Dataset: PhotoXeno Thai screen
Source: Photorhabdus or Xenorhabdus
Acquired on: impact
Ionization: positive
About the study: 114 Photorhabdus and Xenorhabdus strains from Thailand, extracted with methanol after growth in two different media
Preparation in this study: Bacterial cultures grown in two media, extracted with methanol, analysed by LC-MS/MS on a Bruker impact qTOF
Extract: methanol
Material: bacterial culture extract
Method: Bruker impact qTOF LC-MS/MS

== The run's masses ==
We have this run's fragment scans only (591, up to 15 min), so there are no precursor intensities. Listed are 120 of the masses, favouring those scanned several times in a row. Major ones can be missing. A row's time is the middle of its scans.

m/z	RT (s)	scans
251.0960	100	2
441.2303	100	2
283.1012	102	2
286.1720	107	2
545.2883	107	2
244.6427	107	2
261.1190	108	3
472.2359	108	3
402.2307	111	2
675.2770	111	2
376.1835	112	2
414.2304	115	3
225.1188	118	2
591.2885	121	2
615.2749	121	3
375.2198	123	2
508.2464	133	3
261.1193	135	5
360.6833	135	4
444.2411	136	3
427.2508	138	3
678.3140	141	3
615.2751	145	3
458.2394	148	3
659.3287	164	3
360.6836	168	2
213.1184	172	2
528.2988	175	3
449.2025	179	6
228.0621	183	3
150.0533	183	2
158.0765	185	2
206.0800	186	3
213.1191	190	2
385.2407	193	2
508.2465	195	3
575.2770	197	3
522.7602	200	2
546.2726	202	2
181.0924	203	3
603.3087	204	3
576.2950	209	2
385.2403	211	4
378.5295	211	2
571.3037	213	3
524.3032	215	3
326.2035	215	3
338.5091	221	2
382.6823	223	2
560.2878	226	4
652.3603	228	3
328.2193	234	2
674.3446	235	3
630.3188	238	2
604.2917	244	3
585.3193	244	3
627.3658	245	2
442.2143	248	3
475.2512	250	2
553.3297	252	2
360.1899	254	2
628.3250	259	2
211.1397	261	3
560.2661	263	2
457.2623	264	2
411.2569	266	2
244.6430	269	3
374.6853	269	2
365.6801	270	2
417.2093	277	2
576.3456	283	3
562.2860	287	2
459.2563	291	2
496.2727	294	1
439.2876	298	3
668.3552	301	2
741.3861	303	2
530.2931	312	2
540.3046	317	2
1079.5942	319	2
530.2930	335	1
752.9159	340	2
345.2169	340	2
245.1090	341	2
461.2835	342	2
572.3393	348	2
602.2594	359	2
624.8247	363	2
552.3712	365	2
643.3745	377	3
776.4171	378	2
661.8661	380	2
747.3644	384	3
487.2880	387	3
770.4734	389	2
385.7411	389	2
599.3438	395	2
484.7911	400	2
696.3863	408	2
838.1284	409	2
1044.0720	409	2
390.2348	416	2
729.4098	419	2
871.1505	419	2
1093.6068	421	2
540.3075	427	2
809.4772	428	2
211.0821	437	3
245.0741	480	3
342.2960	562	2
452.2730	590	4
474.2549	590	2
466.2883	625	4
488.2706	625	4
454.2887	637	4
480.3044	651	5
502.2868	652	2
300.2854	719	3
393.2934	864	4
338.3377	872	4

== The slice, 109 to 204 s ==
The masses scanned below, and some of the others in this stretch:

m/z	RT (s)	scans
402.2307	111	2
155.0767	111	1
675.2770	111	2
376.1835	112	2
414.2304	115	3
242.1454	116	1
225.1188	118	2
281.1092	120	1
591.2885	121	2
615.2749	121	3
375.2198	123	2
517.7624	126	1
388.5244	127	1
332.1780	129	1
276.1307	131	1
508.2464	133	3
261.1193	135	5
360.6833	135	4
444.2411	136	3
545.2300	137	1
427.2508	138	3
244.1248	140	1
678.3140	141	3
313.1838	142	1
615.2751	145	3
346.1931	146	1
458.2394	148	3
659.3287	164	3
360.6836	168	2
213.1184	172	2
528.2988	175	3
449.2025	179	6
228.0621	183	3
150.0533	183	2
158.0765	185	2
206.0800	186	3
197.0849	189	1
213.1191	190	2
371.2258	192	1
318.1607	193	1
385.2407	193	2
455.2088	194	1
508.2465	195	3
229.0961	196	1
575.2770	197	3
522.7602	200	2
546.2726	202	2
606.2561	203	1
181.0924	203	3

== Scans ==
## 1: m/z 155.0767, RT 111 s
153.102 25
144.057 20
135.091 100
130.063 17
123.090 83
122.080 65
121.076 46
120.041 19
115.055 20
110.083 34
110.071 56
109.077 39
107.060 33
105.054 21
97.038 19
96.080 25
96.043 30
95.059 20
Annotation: Tentative composition C2H11N4O4+. May be an in-source fragment. Some main peaks are unassigned, so the spectrum may be mixed.

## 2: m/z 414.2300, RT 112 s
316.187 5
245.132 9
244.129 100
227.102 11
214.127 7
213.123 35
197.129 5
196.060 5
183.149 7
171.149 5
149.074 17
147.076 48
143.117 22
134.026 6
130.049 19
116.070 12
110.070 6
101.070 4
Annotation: Likely formula C18H31N5O6 ([M+H]+, ion C18H32N5O6+). Confidence 0.96.
Annotated peaks: 101.070 C4H9N2O+; 110.070 C5H8N3+; 116.070 C5H10NO2+; 130.049 C5H8NO3+; 143.117 C7H15N2O+; 147.076 C5H11N2O3+; 171.149 C9H19N2O+; 213.123 C10H17N2O3+; 227.102 C10H15N2O4+
Possible structures for C18H31N5O6 [M+H]+ (probability): CCC(C)C(NC(=O)CN)C(=O)N1CCCC1C(=O)NC(CCC(N)=O)C(=O)O (in silico), p=0.11; CC(C)CC(NC(=O)CN)C(=O)N1CCCC1C(=O)NC(CCC(N)=O)C(=O)O (in silico), p=0.10; not listed, p=0.79

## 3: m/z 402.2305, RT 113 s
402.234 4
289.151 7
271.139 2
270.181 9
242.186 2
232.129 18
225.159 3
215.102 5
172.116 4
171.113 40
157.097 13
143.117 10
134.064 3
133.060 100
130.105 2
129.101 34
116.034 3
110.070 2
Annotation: Likely formula C17H31N5O6 ([M+H]+, ion C17H32N5O6+). Confidence 1.00.
Annotated peaks: 133.060 C4H9N2O3+; 143.117 C7H15N2O+; 157.097 C7H13N2O2+; 171.113 C8H15N2O2+; 215.102 C9H15N2O4+; 270.181 C13H24N3O3+; 402.234 C17H32N5O6+ precursor

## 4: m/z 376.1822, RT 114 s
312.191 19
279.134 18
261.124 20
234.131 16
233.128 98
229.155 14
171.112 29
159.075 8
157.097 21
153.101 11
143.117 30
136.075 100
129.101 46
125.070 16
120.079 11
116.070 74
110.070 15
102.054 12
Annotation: Likely formula C19H25N3O5 ([M+H]+, ion C19H26N3O5+). A better scan would help confirm this. Confidence 0.83.
Annotated peaks: 102.054 C4H8NO2+; 110.070 C5H8N3+; 116.070 C5H10NO2+; 125.070 C6H9N2O+; 136.075 C8H10NO+; 143.117 C7H15N2O+; 153.101 C8H13N2O+; 157.097 C7H13N2O2+; 159.075 C6H11N2O3+; 171.112 C8H15N2O2+; 279.134 C14H19N2O4+
Possible structures for C19H25N3O5 [M+H]+ (probability): Pro-Tyr-Pro, O=C(NC(Cc1ccc(O)cc1)C(=O)N1CCCC1C(=O)O)C1CCCN1, p=0.35; Tyr-Pro-Pro, NC(Cc1ccc(O)cc1)C(=O)N1CCCC1C(=O)N1CCCC1C(=O)O, p=0.03; not listed, p=0.62

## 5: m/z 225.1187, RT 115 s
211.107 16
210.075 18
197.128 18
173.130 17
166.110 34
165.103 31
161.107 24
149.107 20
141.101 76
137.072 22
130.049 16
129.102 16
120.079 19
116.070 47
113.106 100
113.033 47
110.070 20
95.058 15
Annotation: Small ions: 116.070 C5H10NO2+, 113.106 C6H13N2+. Formula: undetermined. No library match.

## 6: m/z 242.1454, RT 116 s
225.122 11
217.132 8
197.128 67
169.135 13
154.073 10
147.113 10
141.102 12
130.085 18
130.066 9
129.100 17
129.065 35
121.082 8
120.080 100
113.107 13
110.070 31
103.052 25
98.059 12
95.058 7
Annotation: Tentative composition C11H20N3O3+. A better scan would help confirm this. Confidence 0.77.
Annotated peaks: 98.059 C5H8NO+; 103.052 C8H7+; 110.070 C5H8N3+; 113.107 C6H13N2+; 129.065 C5H9N2O2+; 130.085 C6H12NO2+; 141.102 C7H13N2O+; 147.113 C6H15N2O2+; 169.135 C9H17N2O+; 197.128 C10H17N2O2+; 225.122 C11H17N2O3+

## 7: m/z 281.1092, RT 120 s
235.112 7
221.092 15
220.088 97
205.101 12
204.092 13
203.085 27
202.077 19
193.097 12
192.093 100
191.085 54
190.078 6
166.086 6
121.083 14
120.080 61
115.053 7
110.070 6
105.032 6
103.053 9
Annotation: Tentative composition C13H17N2O5+. A better scan would help confirm this. Some main peaks are unassigned, so the spectrum may be mixed.

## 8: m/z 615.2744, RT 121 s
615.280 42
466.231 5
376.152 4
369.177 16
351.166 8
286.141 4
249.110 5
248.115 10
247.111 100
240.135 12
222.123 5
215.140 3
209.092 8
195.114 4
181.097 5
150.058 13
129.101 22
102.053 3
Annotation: Likely formula C26H42N6O9S ([M+H]+, ion C26H43N6O9S+). Confidence 0.93.
Annotated peaks: 150.058 C5H12NO2S+; 181.097 C9H13N2O2+; 615.280 C26H43N6O9S+ precursor
Possible structures for C26H42N6O9S [M+H]+ (probability): CSCCC(NC(=O)C1CCCN1C(=O)C(CCC(=O)O)NC(=O)C(CCCCN)NC(=O)C1CCC(=O)N1)C(=O)O (in silico), p=0.23; not listed, p=0.77

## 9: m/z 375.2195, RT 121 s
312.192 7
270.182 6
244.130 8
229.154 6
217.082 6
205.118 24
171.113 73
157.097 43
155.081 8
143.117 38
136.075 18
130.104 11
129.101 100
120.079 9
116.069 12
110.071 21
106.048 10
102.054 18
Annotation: Likely formula C16H30N4O6 ([M+H]+, ion C16H31N4O6+). Confidence 0.75.
Annotated peaks: 102.054 C4H8NO2+; 106.048 C3H8NO3+; 110.071 C5H8N3+; 116.069 C5H10NO2+; 136.075 C8H10NO+; 143.117 C7H15N2O+; 155.081 C7H11N2O2+; 157.097 C7H13N2O2+; 171.113 C8H15N2O2+; 205.118 C8H17N2O4+; 229.154 C11H21N2O3+; 270.182 C13H24N3O3+; 312.192 C15H26N3O4+

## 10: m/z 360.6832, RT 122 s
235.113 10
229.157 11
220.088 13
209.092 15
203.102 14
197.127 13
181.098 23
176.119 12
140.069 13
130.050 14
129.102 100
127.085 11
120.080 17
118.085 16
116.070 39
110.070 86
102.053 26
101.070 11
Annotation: Small ions: 118.085 C5H12NO2+, 116.070 C5H10NO2+, 102.053 C4H8NO2+, 101.070 C4H9N2O+. Formula: undetermined. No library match.

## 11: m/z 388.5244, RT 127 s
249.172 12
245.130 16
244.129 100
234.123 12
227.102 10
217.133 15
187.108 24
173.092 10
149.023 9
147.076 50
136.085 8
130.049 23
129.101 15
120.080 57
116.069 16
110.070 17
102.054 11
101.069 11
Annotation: Small ions: 116.069 C5H10NO2+, 102.054 C4H8NO2+, 101.069 C4H9N2O+. Formula: undetermined. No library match.

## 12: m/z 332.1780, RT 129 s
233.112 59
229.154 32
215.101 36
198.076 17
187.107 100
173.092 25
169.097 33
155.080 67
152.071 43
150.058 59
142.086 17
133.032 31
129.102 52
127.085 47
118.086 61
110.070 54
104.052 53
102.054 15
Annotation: Likely formula C14H25N3O6 ([M+H]+, ion C14H26N3O6+). Confidence 0.94.
Annotated peaks: 102.054 C4H8NO2+; 110.070 C5H8N3+; 118.086 C5H12NO2+; 127.085 C6H11N2O+; 142.086 C7H12NO2+; 152.071 C8H10NO2+; 155.080 C7H11N2O2+; 169.097 C8H13N2O2+; 173.092 C7H13N2O3+; 187.107 C8H15N2O3+; 198.076 C9H12NO4+; 215.101 C9H15N2O4+; 229.154 C11H21N2O3+; 233.112 C9H17N2O5+
Possible structures for C14H25N3O6 [M+H]+ (probability): Asp-Val-Val, CC(C)C(NC(=O)C(NC(=O)C(N)CC(=O)O)C(C)C)C(=O)O, p=0.11; not listed, p=0.89

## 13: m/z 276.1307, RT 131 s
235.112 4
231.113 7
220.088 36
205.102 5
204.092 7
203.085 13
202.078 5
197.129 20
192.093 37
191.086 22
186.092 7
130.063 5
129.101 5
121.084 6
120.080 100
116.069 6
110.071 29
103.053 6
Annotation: Tentative composition C14H18N3O3+. A better scan would help confirm this. Confidence 0.74.
Annotated peaks: 103.053 C8H7+; 110.071 C5H8N3+; 116.069 C5H10NO2+; 130.063 C9H8N+; 186.092 C12H12NO+; 231.113 C13H15N2O2+
Possible structures for C14H17N3O3 [M+H]+ (probability): Cyclo(S-Phe-S-Gln), NC(=O)CCC1NC(=O)C(Cc2ccccc2)NC1=O, p=0.46; not listed, p=0.54

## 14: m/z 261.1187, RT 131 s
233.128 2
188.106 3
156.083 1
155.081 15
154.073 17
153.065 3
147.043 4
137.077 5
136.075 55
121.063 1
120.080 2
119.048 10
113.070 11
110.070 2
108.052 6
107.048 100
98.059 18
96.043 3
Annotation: [M+H]+ of C14H16N2O3; probably cyclo(tyrosyl-prolyl), O=C1NC(Cc2ccc(O)cc2)C(=O)N2CCCC12 or a near isomer. Confidence 0.87. Likely class: Carboxylic acids and derivatives.
Annotated peaks: 98.059 C5H8NO+; 107.048 C7H7O+; 113.070 C5H9N2O+; 119.048 C8H7O+; 136.075 C8H10NO+; 155.081 C7H11N2O2+

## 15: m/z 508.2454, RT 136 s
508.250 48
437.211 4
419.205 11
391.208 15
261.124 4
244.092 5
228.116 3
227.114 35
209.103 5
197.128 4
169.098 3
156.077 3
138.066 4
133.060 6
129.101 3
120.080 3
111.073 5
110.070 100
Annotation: Likely formula C22H33N7O7 ([M+H]+, ion C22H34N7O7+). Confidence 0.90. Likely class: Polypeptides.
Annotated peaks: 110.070 C5H8N3+; 133.060 C4H9N2O3+; 197.128 C10H17N2O2+; 391.208 C18H27N6O4+; 508.250 C22H34N7O7+ precursor
Possible structures for C22H33N7O7 [M+H]+ (probability): CCC(C)C(NC(=O)CNC(=O)C1CCC(=O)N1)C(=O)NC(Cc1cnc[nH]1)C(=O)NC(C)C(=O)O (in silico), p=0.21; not listed, p=0.79

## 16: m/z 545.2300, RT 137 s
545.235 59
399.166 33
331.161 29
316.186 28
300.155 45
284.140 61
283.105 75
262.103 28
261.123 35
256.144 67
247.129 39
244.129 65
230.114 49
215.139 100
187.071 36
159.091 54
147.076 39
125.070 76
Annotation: Likely formula C25H32N6O8 ([M+H]+, ion C25H33N6O8+). A better scan would help confirm this. Confidence 0.88.
Annotated peaks: 125.070 C6H9N2O+; 147.076 C5H11N2O3+; 159.091 C10H11N2+; 256.144 C15H18N3O+; 399.166 C20H23N4O5+; 545.235 C25H33N6O8+ precursor
Possible structures for C25H32N6O8 [M+H]+ (probability): NC(=O)CCC(NC(=O)C(CC(=O)O)NC(=O)C(Cc1c[nH]c2ccccc12)NC(=O)C1CCCN1)C(=O)O (in silico), p=0.17; not listed, p=0.83

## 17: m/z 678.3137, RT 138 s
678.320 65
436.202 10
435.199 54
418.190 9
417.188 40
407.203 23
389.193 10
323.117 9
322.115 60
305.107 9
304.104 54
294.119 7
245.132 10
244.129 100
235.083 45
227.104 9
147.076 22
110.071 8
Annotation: Tentative composition C29H44N9O10+. Confidence 0.61.
Annotated peaks: 110.071 C5H8N3+; 147.076 C5H11N2O3+; 678.320 C29H44N9O10+ precursor

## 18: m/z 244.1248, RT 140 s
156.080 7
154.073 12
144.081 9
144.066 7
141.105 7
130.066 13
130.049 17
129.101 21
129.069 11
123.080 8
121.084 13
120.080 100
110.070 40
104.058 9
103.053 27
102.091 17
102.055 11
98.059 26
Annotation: Small ions: 102.055 C4H8NO2+. Formula: undetermined. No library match.

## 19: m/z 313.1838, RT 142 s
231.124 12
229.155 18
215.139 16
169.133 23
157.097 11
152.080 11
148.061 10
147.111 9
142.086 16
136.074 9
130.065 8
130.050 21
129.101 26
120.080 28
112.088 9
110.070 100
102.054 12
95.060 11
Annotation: Small ions: 102.054 C4H8NO2+. Ranked ion formulas (unconfirmed): C14H25N4O4+, score 0.17. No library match.

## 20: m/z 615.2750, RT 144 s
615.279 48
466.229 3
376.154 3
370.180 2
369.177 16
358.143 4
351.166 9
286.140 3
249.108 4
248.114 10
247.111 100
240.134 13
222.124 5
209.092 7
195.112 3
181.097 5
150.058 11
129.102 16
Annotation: Likely formula C26H42N6O9S ([M+H]+, ion C26H43N6O9S+). Confidence 0.95. Likely class: Polypeptides.
Annotated peaks: 150.058 C5H12NO2S+; 181.097 C9H13N2O2+; 615.279 C26H43N6O9S+ precursor
Possible structures for C26H42N6O9S [M+H]+ (probability): CSCCC(NC(=O)C1CCCN1C(=O)C(CCC(=O)O)NC(=O)C(CCCCN)NC(=O)C1CCC(=O)N1)C(=O)O (in silico), p=0.23; not listed, p=0.77

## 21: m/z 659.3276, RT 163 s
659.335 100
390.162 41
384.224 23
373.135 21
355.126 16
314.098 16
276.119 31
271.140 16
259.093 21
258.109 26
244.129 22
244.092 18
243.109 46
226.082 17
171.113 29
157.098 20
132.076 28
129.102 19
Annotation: Likely formula C27H46N8O11 ([M+H]+, ion C27H47N8O11+). Confidence 0.97.
Annotated peaks: 132.076 C4H10N3O2+; 157.098 C7H13N2O2+; 171.113 C8H15N2O2+; 373.135 C14H21N4O8+; 659.335 C27H47N8O11+ precursor

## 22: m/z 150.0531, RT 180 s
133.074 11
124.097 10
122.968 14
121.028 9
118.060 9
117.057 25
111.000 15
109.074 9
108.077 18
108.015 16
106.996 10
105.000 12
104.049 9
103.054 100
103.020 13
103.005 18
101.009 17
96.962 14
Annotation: Tentative composition C8H8NO2+.

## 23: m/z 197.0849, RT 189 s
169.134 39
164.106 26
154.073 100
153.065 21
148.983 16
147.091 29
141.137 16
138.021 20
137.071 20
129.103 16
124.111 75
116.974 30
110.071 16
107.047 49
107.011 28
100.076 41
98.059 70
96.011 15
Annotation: Formula: undetermined. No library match.

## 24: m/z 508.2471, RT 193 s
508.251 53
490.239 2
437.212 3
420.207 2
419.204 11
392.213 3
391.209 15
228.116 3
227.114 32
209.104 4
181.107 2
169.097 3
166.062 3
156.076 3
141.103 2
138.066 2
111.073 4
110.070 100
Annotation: Likely formula C22H33N7O7 ([M+H]+, ion C22H34N7O7+). Confidence 0.90. Likely class: Polypeptides. A better scan would help confirm this.
Annotated peaks: 110.070 C5H8N3+; 419.204 C19H27N6O5+; 508.251 C22H34N7O7+ precursor
Possible structures for C22H33N7O7 [M+H]+ (probability): CCC(C)C(NC(=O)CNC(=O)C1CCC(=O)N1)C(=O)NC(Cc1cnc[nH]1)C(=O)NC(C)C(=O)O (in silico), p=0.17; not listed, p=0.83

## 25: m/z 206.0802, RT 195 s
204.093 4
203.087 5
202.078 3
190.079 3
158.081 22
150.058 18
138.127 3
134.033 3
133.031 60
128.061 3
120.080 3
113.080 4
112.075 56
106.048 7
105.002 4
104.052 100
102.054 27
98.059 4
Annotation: Small ions: 106.048 C3H8NO3+. Formula: undetermined. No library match.

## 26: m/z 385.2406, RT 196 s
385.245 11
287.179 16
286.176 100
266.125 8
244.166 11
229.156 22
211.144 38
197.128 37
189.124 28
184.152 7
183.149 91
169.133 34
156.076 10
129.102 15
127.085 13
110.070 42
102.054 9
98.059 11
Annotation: Likely formula C18H32N4O5 ([M+H]+, ion C18H33N4O5+). Confidence 0.88. Likely class: Polypeptides.
Annotated peaks: 98.059 C5H8NO+; 102.054 C4H8NO2+; 110.070 C5H8N3+; 127.085 C6H11N2O+; 156.076 C6H10N3O2+; 169.133 C9H17N2O+; 189.124 C8H17N2O3+; 197.128 C10H17N2O2+; 211.144 C11H19N2O2+; 286.176 C13H24N3O4+; 385.245 C18H33N4O5+ precursor

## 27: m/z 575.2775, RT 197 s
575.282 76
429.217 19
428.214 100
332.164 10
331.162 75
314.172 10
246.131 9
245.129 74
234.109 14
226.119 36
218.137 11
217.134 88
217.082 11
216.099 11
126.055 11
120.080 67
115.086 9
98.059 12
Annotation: [M+H]+ of C27H38N6O8; probably NC(=O)CCC(NC(=O)C1CCCN1C(=O)C1CCCN1C(=O)C(N)Cc1ccccc1)C(=O)NC(CO)C(=O)O or a near isomer. Confidence 0.76. Likely class: Polypeptides.
Annotated peaks: 98.059 C5H8NO+; 115.086 C5H11N2O+; 126.055 C6H8NO2+; 217.134 C13H17N2O+; 575.282 C27H39N6O8+ precursor

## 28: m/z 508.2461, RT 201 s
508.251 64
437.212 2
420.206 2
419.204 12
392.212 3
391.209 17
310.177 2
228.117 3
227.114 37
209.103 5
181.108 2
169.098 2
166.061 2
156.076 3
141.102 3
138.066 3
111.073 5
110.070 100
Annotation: Likely formula C22H33N7O7 ([M+H]+, ion C22H34N7O7+). Confidence 0.93.
Annotated peaks: 110.070 C5H8N3+; 391.209 C18H27N6O4+; 419.204 C19H27N6O5+; 508.251 C22H34N7O7+ precursor
Possible structures for C22H33N7O7 [M+H]+ (probability): CCC(C)C(NC(=O)CNC(=O)C1CCC(=O)N1)C(=O)NC(Cc1cnc[nH]1)C(=O)NC(C)C(=O)O (in silico), p=0.21; not listed, p=0.79

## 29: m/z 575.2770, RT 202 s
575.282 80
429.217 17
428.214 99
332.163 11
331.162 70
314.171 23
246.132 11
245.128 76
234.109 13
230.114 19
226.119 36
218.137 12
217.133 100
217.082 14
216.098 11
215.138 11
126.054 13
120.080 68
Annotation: [M+H]+ of C27H38N6O8; probably NC(=O)CCC(NC(=O)C1CCCN1C(=O)C1CCCN1C(=O)C(N)Cc1ccccc1)C(=O)NC(CO)C(=O)O or a near isomer. Confidence 0.76.
Annotated peaks: 126.054 C6H8NO2+; 215.138 C10H19N2O3+; 216.098 C8H14N3O4+; 217.133 C13H17N2O+; 575.282 C27H39N6O8+ precursor

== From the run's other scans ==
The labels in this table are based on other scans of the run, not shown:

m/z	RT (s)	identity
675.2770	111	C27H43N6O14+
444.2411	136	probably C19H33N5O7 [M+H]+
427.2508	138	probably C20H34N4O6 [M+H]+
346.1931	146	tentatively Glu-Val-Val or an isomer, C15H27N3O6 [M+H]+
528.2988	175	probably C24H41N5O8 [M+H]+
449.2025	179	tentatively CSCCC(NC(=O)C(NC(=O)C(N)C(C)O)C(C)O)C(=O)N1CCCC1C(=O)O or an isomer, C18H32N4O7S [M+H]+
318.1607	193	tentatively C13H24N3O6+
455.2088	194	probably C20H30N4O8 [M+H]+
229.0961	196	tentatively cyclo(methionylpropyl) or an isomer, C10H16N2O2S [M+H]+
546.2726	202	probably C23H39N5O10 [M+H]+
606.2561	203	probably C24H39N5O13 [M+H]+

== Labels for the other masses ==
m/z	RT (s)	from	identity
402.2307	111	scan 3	probably C17H31N5O6 [M+H]+
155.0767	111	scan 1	tentatively C2H11N4O4+ (the spectrum may be mixed)
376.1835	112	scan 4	probably C19H25N3O5 [M+H]+
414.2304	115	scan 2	probably C18H31N5O6 [M+H]+
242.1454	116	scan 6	tentatively C11H20N3O3+
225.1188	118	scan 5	not assigned
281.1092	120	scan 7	tentatively C13H17N2O5+ (the spectrum may be mixed)
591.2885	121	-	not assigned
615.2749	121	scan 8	probably C26H42N6O9S [M+H]+
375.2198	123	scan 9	probably C16H30N4O6 [M+H]+
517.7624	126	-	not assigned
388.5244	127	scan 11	not assigned
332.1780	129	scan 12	probably C14H25N3O6 [M+H]+
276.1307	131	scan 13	tentatively C14H18N3O3+
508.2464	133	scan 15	probably C22H33N7O7 [M+H]+
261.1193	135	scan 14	likely cyclo(tyrosyl-prolyl) or an isomer, C14H16N2O3 [M+H]+
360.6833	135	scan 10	not assigned
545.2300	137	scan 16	probably C25H32N6O8 [M+H]+
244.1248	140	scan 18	not assigned
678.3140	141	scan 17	tentatively C29H44N9O10+
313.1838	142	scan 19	not assigned
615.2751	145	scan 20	probably C26H42N6O9S [M+H]+
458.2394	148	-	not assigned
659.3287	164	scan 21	probably C27H46N8O11 [M+H]+
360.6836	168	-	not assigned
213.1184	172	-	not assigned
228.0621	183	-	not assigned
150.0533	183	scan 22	tentatively C8H8NO2+
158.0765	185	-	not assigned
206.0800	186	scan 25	not assigned
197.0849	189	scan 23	not assigned
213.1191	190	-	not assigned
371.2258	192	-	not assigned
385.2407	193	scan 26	probably C18H32N4O5 [M+H]+
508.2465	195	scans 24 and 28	probably C22H33N7O7 [M+H]+
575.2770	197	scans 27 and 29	likely NC(=O)CCC(NC(=O)C1CCCN1C(=O)C1CCCN1C(=O)C(N)Cc1ccccc1)C(=O)NC(CO)C(=O)O or an isomer, C27H38N6O8 [M+H]+
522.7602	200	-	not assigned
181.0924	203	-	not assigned